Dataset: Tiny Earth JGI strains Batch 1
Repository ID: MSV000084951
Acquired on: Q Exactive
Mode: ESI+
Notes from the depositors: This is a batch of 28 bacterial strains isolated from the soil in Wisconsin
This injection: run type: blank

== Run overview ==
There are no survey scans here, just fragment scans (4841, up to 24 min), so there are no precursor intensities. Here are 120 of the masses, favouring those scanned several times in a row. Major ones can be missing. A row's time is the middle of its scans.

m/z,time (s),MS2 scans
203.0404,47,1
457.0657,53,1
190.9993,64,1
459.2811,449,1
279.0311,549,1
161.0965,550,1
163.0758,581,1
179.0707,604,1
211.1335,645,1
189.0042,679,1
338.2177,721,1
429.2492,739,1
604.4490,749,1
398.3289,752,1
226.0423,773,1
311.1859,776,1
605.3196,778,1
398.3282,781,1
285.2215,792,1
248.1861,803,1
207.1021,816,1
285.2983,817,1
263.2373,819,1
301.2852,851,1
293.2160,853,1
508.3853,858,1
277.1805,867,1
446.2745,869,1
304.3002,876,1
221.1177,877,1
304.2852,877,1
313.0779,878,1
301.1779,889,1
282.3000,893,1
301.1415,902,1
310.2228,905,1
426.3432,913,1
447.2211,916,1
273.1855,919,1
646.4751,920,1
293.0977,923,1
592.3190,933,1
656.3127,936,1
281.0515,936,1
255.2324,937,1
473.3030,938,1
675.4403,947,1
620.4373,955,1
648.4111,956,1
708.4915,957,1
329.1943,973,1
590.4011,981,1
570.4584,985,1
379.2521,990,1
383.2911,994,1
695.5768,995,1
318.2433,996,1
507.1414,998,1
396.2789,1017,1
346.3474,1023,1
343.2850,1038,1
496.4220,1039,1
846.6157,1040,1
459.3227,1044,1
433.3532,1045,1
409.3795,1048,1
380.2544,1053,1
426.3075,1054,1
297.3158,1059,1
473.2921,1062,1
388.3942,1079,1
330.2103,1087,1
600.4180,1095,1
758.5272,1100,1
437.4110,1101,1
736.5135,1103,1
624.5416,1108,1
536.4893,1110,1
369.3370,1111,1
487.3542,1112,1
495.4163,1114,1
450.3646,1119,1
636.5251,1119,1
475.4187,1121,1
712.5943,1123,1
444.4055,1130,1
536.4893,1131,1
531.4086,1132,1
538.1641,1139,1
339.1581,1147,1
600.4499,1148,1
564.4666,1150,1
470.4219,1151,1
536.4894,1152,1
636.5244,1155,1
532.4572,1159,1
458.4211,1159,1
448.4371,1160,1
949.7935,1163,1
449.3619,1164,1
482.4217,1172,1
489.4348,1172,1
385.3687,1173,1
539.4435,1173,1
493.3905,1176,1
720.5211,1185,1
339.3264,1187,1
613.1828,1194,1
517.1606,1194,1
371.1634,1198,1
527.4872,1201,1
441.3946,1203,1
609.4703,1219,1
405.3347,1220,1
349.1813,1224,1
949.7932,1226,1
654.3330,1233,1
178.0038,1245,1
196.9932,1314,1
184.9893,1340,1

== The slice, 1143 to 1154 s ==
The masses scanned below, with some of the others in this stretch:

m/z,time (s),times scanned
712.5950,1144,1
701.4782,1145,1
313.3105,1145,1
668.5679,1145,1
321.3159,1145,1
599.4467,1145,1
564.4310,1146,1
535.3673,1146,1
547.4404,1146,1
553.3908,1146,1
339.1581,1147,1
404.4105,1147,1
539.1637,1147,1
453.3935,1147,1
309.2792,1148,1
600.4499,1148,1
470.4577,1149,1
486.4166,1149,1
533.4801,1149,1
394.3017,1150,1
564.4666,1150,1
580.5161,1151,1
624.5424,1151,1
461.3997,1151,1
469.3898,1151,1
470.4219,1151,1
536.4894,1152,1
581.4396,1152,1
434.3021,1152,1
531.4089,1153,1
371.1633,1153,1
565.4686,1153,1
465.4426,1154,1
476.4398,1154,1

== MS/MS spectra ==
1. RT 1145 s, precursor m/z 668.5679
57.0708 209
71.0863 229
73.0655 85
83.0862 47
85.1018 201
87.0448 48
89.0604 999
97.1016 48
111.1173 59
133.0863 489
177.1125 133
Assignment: C36H78NO9+; most likely C36H74O9 as [M+NH4]+. No structure assigned. Confidence 0.95.
Peaks: 57.0708 C4H9+; 71.0863 C5H11+; 73.0655 C4H9O+; 83.0862 C6H11+; 85.1018 C6H13+; 87.0448 C4H7O2+; 97.1016 C7H13+; 111.1173 C8H15+

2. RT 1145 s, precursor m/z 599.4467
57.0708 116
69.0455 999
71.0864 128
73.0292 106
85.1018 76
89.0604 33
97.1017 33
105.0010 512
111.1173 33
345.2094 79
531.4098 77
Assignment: Low-mass fragments fit 85.1018 C6H13+, 73.0292 C3H5O2+, 71.0864 C5H11+, 69.0455 C3H5N2+, 57.0708 C4H9+. Formula: undetermined. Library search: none.

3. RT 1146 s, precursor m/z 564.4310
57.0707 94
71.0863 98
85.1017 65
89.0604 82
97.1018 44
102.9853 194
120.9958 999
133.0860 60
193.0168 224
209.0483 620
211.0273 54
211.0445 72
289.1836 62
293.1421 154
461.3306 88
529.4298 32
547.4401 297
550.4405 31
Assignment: Best ion formula, uncertain: C30H62NO6S+. Confidence 0.59.
Structure candidates for C30H58O6S [M+NH4]+, most likely first: 0.21 Propanoic acid, 3,3'-sulfonylbis-, didodecyl ester, CCCCCCCCCCCCOC(=O)CCS(=O)(=O)CCC(=O)OCCCCCCCCCCCC; 0.79 none of these
Peaks: 57.0707 C4H9+; 71.0863 C5H11+; 85.1017 C6H13+; 97.1018 C7H13+; 102.9853 C3H3O2S+; 120.9958 C3H5O3S+; 209.0483 C7H13O5S+; 461.3306 C25H49O5S+ (C5H13NO lost)

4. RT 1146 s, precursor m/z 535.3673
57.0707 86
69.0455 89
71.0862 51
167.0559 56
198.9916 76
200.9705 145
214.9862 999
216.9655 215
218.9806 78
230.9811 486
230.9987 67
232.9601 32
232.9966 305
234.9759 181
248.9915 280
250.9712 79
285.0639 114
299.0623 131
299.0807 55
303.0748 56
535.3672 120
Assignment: Low-mass fragments fit 71.0862 C5H11+, 69.0455 C3H5N2+, 57.0707 C4H9+. Formula: undetermined. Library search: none.

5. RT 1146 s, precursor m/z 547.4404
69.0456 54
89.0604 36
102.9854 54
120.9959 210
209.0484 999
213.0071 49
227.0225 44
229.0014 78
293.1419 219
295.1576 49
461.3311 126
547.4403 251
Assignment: Ranked ion formulas (unconfirmed): C31H63O5S+ 0.62. If right, neutral C31H62O5S, [M+H]+. Under C31H63O5S+: assigned ions: 461.3311 C25H49O5S+, 295.1576 C13H27O5S+, 293.1419 C13H25O5S+, 209.0484 C7H13O5S+, 120.9959 C3H5O3S+, 102.9854 C3H3O2S+. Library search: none.

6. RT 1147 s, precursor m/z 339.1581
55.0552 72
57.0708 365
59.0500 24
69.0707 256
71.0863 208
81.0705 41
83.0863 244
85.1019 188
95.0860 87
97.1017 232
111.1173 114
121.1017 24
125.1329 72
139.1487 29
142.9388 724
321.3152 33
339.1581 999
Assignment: Low-mass fragments fit 125.1329 C9H17+, 111.1173 C8H15+, 97.1017 C7H13+, 95.0860 C7H11+, 85.1019 C6H13+, 83.0863 C6H11+, 81.0705 C6H9+, 71.0863 C5H11+, 69.0707 C5H9+, 57.0708 C4H9+. Formula: undetermined. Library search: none.

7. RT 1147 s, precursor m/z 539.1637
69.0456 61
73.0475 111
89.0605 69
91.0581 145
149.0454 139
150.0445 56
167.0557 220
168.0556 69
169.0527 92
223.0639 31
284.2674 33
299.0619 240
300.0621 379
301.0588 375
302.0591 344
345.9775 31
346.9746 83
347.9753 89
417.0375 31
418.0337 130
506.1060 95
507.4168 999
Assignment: Low-mass fragments fit 149.0454 C5H9O5+, 89.0605 C4H9O2+, 69.0456 C3H5N2+. Formula: undetermined. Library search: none.

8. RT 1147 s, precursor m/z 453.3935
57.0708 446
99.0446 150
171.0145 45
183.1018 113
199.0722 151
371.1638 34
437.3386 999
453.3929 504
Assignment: Low-mass fragments fit 99.0446 C5H7O2+, 57.0708 C4H9+. Formula: undetermined. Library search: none.

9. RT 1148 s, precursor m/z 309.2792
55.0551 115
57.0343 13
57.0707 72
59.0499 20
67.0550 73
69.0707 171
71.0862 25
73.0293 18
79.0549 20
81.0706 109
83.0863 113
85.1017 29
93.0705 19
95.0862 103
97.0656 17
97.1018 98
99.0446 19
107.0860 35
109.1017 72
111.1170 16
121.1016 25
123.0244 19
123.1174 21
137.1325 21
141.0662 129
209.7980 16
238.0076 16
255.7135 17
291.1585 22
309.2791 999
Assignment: Composition C20H37O2+; not identified further. Confidence 1.00.
Peaks: 55.0551 C4H7+; 57.0343 C3H5O+; 57.0707 C4H9+; 59.0499 C3H7O+; 67.0550 C5H7+; 69.0707 C5H9+; 71.0862 C5H11+; 73.0293 C3H5O2+; 79.0549 C6H7+; 81.0706 C6H9+; 83.0863 C6H11+; 85.1017 C6H13+; 93.0705 C7H9+; 95.0862 C7H11+; 97.0656 C6H9O+; 97.1018 C7H13+; 99.0446 C5H7O2+; 107.0860 C8H11+; 109.1017 C8H13+; 111.1170 C8H15+ (C12H22O2 lost); 121.1016 C9H13+ (C11H24O2 lost); 123.1174 C9H15+ (C11H22O2 lost); 137.1325 C10H17+ (C10H20O2 lost); 309.2791 precursor

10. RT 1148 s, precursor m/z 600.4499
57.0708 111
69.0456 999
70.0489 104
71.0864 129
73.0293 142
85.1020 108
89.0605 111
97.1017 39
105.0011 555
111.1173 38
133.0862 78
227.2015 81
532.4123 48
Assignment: Low-mass fragments fit 133.0862 C6H13O3+, 89.0605 C4H9O2+, 85.1020 C6H13+, 73.0293 C3H5O2+, 71.0864 C5H11+, 69.0456 C3H5N2+, 57.0708 C4H9+. Formula: undetermined. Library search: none.

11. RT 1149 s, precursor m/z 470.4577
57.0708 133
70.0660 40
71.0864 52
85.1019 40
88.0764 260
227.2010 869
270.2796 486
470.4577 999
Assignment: Best ion formula, uncertain: C29H60NO3+. Confidence 0.82.
Peaks: 57.0708 C4H9+; 70.0660 C4H8N+; 71.0864 C5H11+; 85.1019 C6H13+; 88.0764 C4H10NO+; 227.2010 C14H27O2+; 270.2796 C17H36NO+; 470.4577 precursor

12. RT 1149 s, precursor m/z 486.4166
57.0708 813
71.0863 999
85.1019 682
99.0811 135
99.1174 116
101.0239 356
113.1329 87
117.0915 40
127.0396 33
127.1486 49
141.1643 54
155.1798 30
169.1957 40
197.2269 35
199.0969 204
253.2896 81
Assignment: C28H56NO5+; most likely C28H52O5 as [M+NH4]+. No structure assigned. Confidence 0.97.
Peaks: 57.0708 C4H9+; 71.0863 C5H11+; 85.1019 C6H13+; 99.0811 C6H11O+; 99.1174 C7H15+; 101.0239 C4H5O3+; 113.1329 C8H17+; 117.0915 C6H13O2+; 127.1486 C9H19+; 141.1643 C10H21+; 199.0969 C10H15O4+; 253.2896 C18H37+

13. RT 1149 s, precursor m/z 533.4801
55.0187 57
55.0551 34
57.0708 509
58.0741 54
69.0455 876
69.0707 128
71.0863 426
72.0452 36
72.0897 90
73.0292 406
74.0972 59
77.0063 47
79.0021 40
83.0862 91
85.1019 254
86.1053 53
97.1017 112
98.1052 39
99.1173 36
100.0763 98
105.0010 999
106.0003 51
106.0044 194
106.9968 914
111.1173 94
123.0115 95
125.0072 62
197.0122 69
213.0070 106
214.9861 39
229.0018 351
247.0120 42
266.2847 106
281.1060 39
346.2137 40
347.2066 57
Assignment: Low-mass fragments fit 111.1173 C8H15+, 100.0763 C5H10NO+, 97.1017 C7H13+, 85.1019 C6H13+, 83.0862 C6H11+, 74.0972 C4H12N+, 73.0292 C3H5O2+, 71.0863 C5H11+, 69.0707 C5H9+, 69.0455 C3H5N2+, 57.0708 C4H9+, 55.0187 C3H3O+. Formula: undetermined. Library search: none.

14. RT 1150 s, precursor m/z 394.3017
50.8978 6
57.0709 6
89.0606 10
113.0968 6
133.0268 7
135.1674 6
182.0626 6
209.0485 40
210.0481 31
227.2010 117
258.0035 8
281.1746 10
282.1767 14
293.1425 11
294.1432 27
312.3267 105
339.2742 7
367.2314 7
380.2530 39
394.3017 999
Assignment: Low-mass fragments fit 113.0968 C7H13O+, 89.0606 C4H9O2+. Formula: undetermined. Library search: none.

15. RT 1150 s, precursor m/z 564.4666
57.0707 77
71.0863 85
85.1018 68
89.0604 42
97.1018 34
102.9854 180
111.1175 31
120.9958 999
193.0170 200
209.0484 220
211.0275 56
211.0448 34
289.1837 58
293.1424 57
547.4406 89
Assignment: Low-mass fragments fit 85.1018 C6H13+, 71.0863 C5H11+, 57.0707 C4H9+. Ranked ion formulas (unconfirmed): C31H66NO5S+ 0.13. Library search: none.

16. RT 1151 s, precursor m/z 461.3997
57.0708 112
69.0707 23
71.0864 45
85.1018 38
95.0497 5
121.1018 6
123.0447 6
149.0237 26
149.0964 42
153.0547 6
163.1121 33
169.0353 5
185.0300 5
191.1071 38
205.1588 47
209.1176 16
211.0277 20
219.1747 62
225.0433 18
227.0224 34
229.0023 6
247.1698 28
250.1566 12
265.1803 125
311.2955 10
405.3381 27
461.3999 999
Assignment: Best ion formula, uncertain: C30H53O3+. Confidence 0.89.
Peaks: 57.0708 C4H9+; 69.0707 C5H9+; 71.0864 C5H11+; 85.1018 C6H13+; 95.0497 C6H7O+; 121.1018 C9H13+; 123.0447 C7H7O2+; 149.0964 C10H13O+; 153.0547 C8H9O3+; 163.1121 C11H15O+; 191.1071 C12H15O2+; 205.1588 C14H21O+; 209.1176 C12H17O3+; 219.1747 C15H23O+; 247.1698 C16H23O2+; 265.1803 C16H25O3+ (C14H28 lost); 311.2955 C20H39O2+ (C10H14O lost); 405.3381 C26H45O3+ (C4H8 lost); 461.3999 precursor

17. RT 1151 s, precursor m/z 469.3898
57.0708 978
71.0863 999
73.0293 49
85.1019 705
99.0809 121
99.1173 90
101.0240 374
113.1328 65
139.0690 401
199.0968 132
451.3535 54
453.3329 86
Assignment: Comes out with scan 12, and the two masses fit one molecule, C28H52O5, as [M+NH4]+ there and [M+H]+ here. That would make the ion C28H53O5+.
Peaks: 57.0708 C4H9+; 71.0863 C5H11+; 73.0293 C3H5O2+; 85.1019 C6H13+; 99.0809 C6H11O+; 99.1173 C7H15+; 101.0240 C4H5O3+; 113.1328 C8H17+; 199.0968 C10H15O4+

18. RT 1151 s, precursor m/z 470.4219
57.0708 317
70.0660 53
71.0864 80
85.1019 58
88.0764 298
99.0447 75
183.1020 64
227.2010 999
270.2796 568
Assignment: Best ion formula, uncertain: C28H56NO4+. Confidence 0.88.
Peaks: 57.0708 C4H9+; 71.0864 C5H11+; 85.1019 C6H13+; 99.0447 C5H7O2+; 183.1020 C10H15O3+; 227.2010 C14H27O2+; 270.2796 C17H36NO+

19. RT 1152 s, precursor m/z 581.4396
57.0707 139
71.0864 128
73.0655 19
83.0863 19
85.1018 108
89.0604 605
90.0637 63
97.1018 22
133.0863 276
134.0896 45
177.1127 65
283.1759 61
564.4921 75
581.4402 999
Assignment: Low-mass fragments fit 133.0863 C6H13O3+, 89.0604 C4H9O2+, 85.1018 C6H13+, 71.0864 C5H11+, 57.0707 C4H9+. Ranked ion formulas (unconfirmed): C32H62NaO7+ 0.24. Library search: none.

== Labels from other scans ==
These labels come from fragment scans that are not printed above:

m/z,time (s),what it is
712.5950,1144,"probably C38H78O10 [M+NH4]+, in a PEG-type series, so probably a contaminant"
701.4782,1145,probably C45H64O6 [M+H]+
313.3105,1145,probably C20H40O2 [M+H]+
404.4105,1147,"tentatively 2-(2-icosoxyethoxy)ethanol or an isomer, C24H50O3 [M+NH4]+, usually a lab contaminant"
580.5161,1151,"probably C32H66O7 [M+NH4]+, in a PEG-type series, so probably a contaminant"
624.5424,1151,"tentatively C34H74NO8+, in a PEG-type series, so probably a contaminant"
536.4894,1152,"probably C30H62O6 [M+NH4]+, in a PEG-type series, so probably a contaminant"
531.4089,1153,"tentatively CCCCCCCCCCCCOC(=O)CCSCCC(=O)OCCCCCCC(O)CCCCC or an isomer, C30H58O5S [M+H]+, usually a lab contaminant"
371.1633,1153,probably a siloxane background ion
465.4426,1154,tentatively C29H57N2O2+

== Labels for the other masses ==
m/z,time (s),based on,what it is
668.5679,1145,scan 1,"probably C36H74O9 [M+NH4]+, in a PEG-type series, so probably a contaminant"
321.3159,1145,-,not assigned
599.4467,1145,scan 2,not assigned
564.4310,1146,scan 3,tentatively C30H62NO6S+
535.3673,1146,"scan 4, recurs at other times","not assigned (perhaps background, or a peak's tail)"
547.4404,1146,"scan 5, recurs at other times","not assigned (perhaps background, or a peak's tail)"
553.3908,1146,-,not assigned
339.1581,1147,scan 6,not assigned
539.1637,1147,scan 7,not assigned
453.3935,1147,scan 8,not assigned
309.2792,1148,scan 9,C20H37O2+
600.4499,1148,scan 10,not assigned
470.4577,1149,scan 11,tentatively C29H60NO3+
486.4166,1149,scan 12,probably C28H52O5 [M+NH4]+
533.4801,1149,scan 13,not assigned
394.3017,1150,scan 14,not assigned
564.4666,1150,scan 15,not assigned
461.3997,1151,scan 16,tentatively C30H53O3+
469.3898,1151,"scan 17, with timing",probably [M+H]+ of the molecule that gives 486.4166 (C28H52O5)
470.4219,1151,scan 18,tentatively C28H56NO4+
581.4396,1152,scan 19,not assigned
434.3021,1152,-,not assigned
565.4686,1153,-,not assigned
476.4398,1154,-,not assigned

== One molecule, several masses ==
- At 1149 s, 2 masses probably come from one molecule, C28H52O5: 486.4166 [M+NH4]+ and 469.3898 [M+H]+.